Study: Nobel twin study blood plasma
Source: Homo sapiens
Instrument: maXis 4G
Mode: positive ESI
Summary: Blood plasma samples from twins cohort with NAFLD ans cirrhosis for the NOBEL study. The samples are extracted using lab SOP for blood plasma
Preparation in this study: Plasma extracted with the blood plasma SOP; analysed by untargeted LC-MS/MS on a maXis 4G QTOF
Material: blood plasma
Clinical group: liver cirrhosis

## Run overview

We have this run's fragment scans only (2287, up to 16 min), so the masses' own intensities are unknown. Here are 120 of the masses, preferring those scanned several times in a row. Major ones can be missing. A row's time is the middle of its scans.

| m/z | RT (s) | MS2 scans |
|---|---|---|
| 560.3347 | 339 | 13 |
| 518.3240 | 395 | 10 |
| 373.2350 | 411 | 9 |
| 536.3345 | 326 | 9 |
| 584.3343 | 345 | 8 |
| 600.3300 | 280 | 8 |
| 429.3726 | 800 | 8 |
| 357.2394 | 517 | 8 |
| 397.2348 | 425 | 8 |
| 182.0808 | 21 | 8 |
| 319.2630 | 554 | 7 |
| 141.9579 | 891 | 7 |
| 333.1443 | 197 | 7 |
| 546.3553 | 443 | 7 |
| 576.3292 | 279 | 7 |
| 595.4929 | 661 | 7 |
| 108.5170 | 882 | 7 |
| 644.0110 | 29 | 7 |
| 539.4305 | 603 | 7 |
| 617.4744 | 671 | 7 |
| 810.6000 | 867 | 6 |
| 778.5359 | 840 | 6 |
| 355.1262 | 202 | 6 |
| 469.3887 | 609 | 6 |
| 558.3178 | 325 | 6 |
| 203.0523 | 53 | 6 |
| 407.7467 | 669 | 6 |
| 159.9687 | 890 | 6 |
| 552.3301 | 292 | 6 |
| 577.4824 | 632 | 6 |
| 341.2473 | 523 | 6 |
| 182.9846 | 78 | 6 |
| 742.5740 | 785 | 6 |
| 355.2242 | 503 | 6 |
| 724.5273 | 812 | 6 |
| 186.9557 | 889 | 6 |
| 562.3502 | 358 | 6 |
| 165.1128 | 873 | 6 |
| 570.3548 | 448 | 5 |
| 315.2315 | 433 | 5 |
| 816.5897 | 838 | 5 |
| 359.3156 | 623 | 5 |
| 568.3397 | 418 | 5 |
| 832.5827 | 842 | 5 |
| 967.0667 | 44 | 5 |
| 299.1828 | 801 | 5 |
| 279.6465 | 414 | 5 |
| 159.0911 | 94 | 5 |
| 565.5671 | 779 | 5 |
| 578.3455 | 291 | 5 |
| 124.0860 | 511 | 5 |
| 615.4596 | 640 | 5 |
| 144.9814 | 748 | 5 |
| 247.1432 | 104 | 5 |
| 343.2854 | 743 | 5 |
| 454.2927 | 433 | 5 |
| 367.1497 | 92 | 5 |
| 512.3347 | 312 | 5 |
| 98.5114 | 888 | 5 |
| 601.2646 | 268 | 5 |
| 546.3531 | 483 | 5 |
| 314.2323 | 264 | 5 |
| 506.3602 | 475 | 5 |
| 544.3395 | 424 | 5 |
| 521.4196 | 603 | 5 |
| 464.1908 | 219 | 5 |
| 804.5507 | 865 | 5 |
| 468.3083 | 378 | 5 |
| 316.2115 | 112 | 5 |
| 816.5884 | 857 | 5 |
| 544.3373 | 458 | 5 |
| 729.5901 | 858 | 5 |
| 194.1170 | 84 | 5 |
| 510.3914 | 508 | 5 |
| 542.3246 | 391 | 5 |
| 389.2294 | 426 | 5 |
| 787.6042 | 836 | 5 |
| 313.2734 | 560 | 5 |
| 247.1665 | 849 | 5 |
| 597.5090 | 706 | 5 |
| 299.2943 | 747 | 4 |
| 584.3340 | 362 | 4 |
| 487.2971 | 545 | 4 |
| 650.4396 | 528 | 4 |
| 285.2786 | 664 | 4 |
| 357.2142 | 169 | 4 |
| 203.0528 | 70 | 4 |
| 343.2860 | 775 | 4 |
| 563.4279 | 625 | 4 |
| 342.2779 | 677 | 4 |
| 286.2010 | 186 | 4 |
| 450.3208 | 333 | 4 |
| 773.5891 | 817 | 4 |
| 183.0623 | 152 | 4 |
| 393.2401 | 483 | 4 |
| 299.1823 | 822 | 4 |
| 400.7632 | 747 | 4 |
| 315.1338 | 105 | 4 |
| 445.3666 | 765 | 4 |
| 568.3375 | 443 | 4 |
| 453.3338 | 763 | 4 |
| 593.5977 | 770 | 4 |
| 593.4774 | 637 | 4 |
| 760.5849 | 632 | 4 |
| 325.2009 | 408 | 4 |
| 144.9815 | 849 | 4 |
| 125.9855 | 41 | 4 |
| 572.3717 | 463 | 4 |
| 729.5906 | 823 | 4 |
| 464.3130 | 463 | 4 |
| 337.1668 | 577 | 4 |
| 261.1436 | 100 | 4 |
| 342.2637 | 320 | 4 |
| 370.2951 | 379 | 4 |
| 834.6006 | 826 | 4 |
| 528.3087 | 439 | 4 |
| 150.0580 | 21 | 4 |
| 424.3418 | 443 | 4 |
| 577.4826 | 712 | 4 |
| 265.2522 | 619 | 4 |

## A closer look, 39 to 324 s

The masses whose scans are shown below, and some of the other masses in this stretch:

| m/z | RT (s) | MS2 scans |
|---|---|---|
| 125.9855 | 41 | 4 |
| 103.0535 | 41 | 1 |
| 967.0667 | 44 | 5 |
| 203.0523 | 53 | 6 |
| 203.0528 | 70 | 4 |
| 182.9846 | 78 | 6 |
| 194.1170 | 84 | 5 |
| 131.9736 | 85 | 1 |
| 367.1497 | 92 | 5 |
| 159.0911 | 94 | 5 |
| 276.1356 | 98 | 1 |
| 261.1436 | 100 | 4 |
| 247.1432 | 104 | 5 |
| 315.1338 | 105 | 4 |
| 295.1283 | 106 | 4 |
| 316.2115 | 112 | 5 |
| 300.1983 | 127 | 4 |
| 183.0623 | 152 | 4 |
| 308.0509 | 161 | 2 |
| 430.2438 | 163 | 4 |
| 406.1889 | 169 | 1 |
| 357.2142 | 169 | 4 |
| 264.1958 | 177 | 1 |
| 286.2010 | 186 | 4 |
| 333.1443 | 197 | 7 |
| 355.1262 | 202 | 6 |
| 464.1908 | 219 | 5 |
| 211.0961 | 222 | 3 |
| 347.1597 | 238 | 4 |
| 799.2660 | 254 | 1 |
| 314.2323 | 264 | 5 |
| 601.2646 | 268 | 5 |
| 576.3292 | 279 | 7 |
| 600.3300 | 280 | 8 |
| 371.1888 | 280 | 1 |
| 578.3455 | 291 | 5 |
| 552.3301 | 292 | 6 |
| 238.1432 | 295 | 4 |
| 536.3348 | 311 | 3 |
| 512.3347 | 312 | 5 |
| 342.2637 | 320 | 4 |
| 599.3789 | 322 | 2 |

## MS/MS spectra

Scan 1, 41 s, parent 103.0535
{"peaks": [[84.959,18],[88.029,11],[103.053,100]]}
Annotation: Best ion formula, uncertain: C8H7+. A better scan would help confirm this.

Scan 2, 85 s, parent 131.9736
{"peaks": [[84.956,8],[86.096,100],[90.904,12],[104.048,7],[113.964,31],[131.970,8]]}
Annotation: Mass differences fit H2O to 113.964. No formula scored well. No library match.

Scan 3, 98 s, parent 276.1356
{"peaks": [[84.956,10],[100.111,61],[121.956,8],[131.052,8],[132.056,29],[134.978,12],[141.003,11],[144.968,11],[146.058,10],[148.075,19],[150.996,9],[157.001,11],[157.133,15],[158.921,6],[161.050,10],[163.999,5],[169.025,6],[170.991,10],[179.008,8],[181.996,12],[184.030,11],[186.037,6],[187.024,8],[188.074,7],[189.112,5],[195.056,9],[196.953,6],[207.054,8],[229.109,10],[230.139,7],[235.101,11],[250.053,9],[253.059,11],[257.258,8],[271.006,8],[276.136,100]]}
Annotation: By mass alone: 100.111 C6H14N+. Tentative formulas, best first: C12H23NO4P+, score 0.17. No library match.

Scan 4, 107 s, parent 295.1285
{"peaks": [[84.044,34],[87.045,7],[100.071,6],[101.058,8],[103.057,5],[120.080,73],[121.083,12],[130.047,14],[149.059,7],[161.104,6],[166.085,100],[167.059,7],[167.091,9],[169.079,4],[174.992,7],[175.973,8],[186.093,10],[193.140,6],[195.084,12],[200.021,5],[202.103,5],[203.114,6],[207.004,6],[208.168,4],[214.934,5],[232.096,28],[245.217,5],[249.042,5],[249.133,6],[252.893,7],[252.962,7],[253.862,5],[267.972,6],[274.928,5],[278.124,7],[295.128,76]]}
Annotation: Tentative: Glutamylphenylalanine (C14H18N2O5, [M+H]+), NC(CCC(=O)NC(Cc1ccccc1)C(=O)O)C(=O)O, or a close isomer.
Assigned peaks:
- m/z 84.044 C4H6NO+
- m/z 120.080 C8H10N+
- m/z 149.059 C9H9O2+
- m/z 166.085 C9H12NO2+
- m/z 232.096 C13H14NO3+
- m/z 295.128 C14H19N2O5+ precursor

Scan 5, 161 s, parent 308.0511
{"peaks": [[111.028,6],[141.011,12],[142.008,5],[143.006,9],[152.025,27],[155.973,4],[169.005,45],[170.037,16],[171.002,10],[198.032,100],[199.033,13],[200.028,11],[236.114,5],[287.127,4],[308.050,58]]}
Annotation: Level 3: C15H14ClNO2S | [M+H]+ | Clopidogrel carboxylic acid or isomer | C1c2ccsc2CCN1C(C(=O)O)c1ccccc1Cl.
Assigned peaks:
- m/z 141.011 C7H6ClO+
- m/z 152.025 C8H7ClN+
- m/z 169.005 C8H6ClO2+
- m/z 170.037 C8H9ClNO+
- m/z 198.032 C9H9ClNO2+
- m/z 308.050 C15H15ClNO2S+ precursor

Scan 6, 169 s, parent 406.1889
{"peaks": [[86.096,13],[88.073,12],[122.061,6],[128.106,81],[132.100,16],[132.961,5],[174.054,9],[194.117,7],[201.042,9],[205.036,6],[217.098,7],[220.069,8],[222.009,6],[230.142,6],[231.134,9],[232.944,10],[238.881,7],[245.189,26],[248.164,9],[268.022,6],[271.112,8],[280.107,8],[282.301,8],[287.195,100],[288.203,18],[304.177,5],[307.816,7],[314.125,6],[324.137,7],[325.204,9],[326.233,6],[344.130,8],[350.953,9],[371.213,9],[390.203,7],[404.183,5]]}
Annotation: By mass alone: 86.096 C5H12N+. Tentative formulas, best first: C20H29N3O4P+, score 0.13. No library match.

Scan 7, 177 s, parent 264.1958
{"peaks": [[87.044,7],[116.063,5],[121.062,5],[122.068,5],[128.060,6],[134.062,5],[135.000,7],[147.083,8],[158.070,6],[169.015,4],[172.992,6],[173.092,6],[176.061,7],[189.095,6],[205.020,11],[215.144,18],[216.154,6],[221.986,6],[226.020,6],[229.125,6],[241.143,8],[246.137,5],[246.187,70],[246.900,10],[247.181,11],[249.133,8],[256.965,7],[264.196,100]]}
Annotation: The ion is C16H26NO2+.

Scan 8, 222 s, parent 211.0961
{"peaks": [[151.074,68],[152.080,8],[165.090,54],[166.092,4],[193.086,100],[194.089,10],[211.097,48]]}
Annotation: The ion is C11H15O4+. Estimated probability 1.00.
Assigned peaks:
- m/z 151.074 C9H11O2+
- m/z 165.090 C10H13O2+
- m/z 193.086 C11H13O3+
- m/z 211.097 C11H15O4+ precursor

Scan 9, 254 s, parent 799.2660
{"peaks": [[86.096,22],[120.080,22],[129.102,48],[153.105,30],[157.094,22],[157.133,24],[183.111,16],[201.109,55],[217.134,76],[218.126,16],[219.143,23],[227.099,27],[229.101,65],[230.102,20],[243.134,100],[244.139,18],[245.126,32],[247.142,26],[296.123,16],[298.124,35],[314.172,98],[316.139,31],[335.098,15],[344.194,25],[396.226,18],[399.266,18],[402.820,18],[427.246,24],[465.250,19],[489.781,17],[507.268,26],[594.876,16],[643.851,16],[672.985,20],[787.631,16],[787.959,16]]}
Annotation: By mass alone: 129.102 C6H13N2O+, 120.080 C8H10N+, 86.096 C5H12N+. Often a marker: 120.080 (phenylalanine immonium), 86.096 (leucine or isoleucine immonium); isomers are possible. No formula scored well. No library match.

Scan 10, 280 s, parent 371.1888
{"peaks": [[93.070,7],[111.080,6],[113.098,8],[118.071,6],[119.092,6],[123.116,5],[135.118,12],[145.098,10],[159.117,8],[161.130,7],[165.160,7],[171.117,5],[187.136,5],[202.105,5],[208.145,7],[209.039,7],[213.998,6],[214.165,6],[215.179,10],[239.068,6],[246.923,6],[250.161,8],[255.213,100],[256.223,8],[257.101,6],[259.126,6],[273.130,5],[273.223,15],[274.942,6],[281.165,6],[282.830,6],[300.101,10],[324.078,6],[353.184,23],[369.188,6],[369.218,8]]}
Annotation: The ion is C19H31O5S+. Estimated probability 0.92.
Assigned peaks:
- m/z 93.070 C7H9+
- m/z 111.080 C7H11O+
- m/z 123.116 C9H15+
- m/z 159.117 C12H15+
- m/z 171.117 C13H15+
- m/z 215.179 C16H23+
- m/z 255.213 C16H31S+
- m/z 273.130 C17H21OS+
- m/z 300.101 C14H20O5S+•

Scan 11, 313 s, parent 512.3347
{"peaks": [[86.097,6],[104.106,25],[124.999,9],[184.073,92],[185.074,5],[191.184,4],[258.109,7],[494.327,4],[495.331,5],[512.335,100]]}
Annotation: A weak lead: LPC 16:0;O, C24H50NO8P, [M+H]+. Estimated probability 0.91.
Assigned peaks:
- m/z 86.097 C5H12N+
- m/z 104.106 C5H14NO+
- m/z 124.999 C2H6O4P+
- m/z 184.073 C5H15NO4P+
- m/z 258.109 C8H21NO6P+
- m/z 512.335 C24H51NO8P+ precursor

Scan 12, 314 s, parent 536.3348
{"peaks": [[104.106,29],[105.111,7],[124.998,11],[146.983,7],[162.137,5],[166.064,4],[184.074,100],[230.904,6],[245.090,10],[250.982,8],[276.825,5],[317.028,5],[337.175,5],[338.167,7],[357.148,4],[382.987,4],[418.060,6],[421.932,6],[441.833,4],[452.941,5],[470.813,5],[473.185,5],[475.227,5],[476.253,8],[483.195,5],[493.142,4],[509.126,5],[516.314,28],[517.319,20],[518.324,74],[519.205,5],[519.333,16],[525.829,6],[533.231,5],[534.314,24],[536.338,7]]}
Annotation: Likely formula C26H50NO8P ([M+H]+, ion C26H51NO8P+). Estimated probability 0.77.
Assigned peaks:
- m/z 104.106 C5H14NO+
- m/z 146.983 C4H4O4P+
- m/z 166.064 C12H8N+
- m/z 337.175 C15H30O6P+
- m/z 518.324 C26H49NO7P+
- m/z 536.338 C26H51NO8P+ precursor

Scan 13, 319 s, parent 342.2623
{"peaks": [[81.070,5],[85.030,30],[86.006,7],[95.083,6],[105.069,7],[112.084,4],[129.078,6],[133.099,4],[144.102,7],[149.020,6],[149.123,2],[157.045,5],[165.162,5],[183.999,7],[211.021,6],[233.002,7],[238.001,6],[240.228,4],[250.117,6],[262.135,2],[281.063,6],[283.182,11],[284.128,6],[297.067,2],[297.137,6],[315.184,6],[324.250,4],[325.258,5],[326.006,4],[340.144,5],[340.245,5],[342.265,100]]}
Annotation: Mass differences fit H2O to 324.250. By mass alone: 165.162 C12H21+, 144.102 C7H14NO2+, 105.069 C8H9+, 81.070 C6H9+. No formula scored well. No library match.

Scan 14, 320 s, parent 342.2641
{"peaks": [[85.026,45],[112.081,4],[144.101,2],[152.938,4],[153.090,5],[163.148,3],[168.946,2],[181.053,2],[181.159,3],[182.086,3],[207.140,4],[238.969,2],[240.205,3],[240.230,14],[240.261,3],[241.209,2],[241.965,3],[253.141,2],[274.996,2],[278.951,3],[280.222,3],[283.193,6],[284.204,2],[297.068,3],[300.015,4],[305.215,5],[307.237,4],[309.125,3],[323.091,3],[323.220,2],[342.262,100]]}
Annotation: The ion is C19H36NO4+.

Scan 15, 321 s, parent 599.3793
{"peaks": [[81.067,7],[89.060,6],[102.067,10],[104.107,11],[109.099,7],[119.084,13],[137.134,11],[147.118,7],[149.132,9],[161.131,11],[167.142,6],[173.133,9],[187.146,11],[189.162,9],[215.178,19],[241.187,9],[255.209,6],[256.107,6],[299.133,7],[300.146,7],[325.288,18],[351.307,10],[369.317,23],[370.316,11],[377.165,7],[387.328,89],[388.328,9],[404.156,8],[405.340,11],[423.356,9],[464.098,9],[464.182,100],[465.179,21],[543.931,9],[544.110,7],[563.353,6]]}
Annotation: Best ion formula, uncertain: C32H55O10+. A better scan would help confirm this.

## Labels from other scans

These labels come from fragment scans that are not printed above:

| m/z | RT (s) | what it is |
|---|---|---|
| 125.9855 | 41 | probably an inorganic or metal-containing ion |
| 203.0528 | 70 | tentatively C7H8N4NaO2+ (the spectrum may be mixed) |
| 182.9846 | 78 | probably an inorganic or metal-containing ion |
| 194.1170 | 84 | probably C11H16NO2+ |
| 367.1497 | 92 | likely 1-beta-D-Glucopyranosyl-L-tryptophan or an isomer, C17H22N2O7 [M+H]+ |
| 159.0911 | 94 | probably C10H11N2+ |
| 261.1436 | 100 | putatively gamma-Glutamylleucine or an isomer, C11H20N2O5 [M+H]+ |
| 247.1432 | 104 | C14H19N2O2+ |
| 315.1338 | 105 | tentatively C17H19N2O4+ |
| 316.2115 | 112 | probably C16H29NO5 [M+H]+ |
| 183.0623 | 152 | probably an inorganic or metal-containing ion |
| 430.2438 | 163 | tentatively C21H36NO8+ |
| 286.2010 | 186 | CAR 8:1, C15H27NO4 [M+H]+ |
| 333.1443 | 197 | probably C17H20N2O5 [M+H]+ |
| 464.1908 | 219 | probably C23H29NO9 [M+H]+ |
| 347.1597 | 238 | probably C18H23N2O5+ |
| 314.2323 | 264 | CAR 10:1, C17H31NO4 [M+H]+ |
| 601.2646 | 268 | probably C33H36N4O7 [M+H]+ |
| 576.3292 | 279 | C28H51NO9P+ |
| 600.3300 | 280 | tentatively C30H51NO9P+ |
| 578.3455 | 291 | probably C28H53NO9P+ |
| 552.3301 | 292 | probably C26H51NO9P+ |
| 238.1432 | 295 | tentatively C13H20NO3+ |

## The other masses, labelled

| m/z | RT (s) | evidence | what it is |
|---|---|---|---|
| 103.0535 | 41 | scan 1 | tentatively C8H7+ |
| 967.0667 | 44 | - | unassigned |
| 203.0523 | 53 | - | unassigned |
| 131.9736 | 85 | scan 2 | unassigned |
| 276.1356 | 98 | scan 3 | unassigned |
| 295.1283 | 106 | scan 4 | tentatively Glutamylphenylalanine or an isomer, C14H18N2O5 [M+H]+ |
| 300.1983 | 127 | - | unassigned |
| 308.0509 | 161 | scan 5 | tentatively Clopidogrel carboxylic acid or an isomer, C15H14ClNO2S [M+H]+ |
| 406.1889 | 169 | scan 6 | unassigned |
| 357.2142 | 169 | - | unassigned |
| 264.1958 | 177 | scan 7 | probably C16H26NO2+ |
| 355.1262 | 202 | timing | probably [M+Na]+ of the molecule that gives 333.1443 (C17H20N2O5) |
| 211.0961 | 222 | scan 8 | C11H15O4+ |
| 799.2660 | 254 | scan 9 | unassigned |
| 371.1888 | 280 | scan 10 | C19H31O5S+ |
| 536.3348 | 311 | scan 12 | probably C26H50NO8P [M+H]+ |
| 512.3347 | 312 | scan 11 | tentatively LPC 16:0;O, C24H50NO8P [M+H]+ |
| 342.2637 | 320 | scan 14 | probably C19H36NO4+ |
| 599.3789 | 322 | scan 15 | tentatively C32H55O10+ |

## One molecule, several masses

- At 197 s, 2 masses probably come from one molecule, C17H20N2O5: 333.1443 [M+H]+ and 355.1262 [M+Na]+.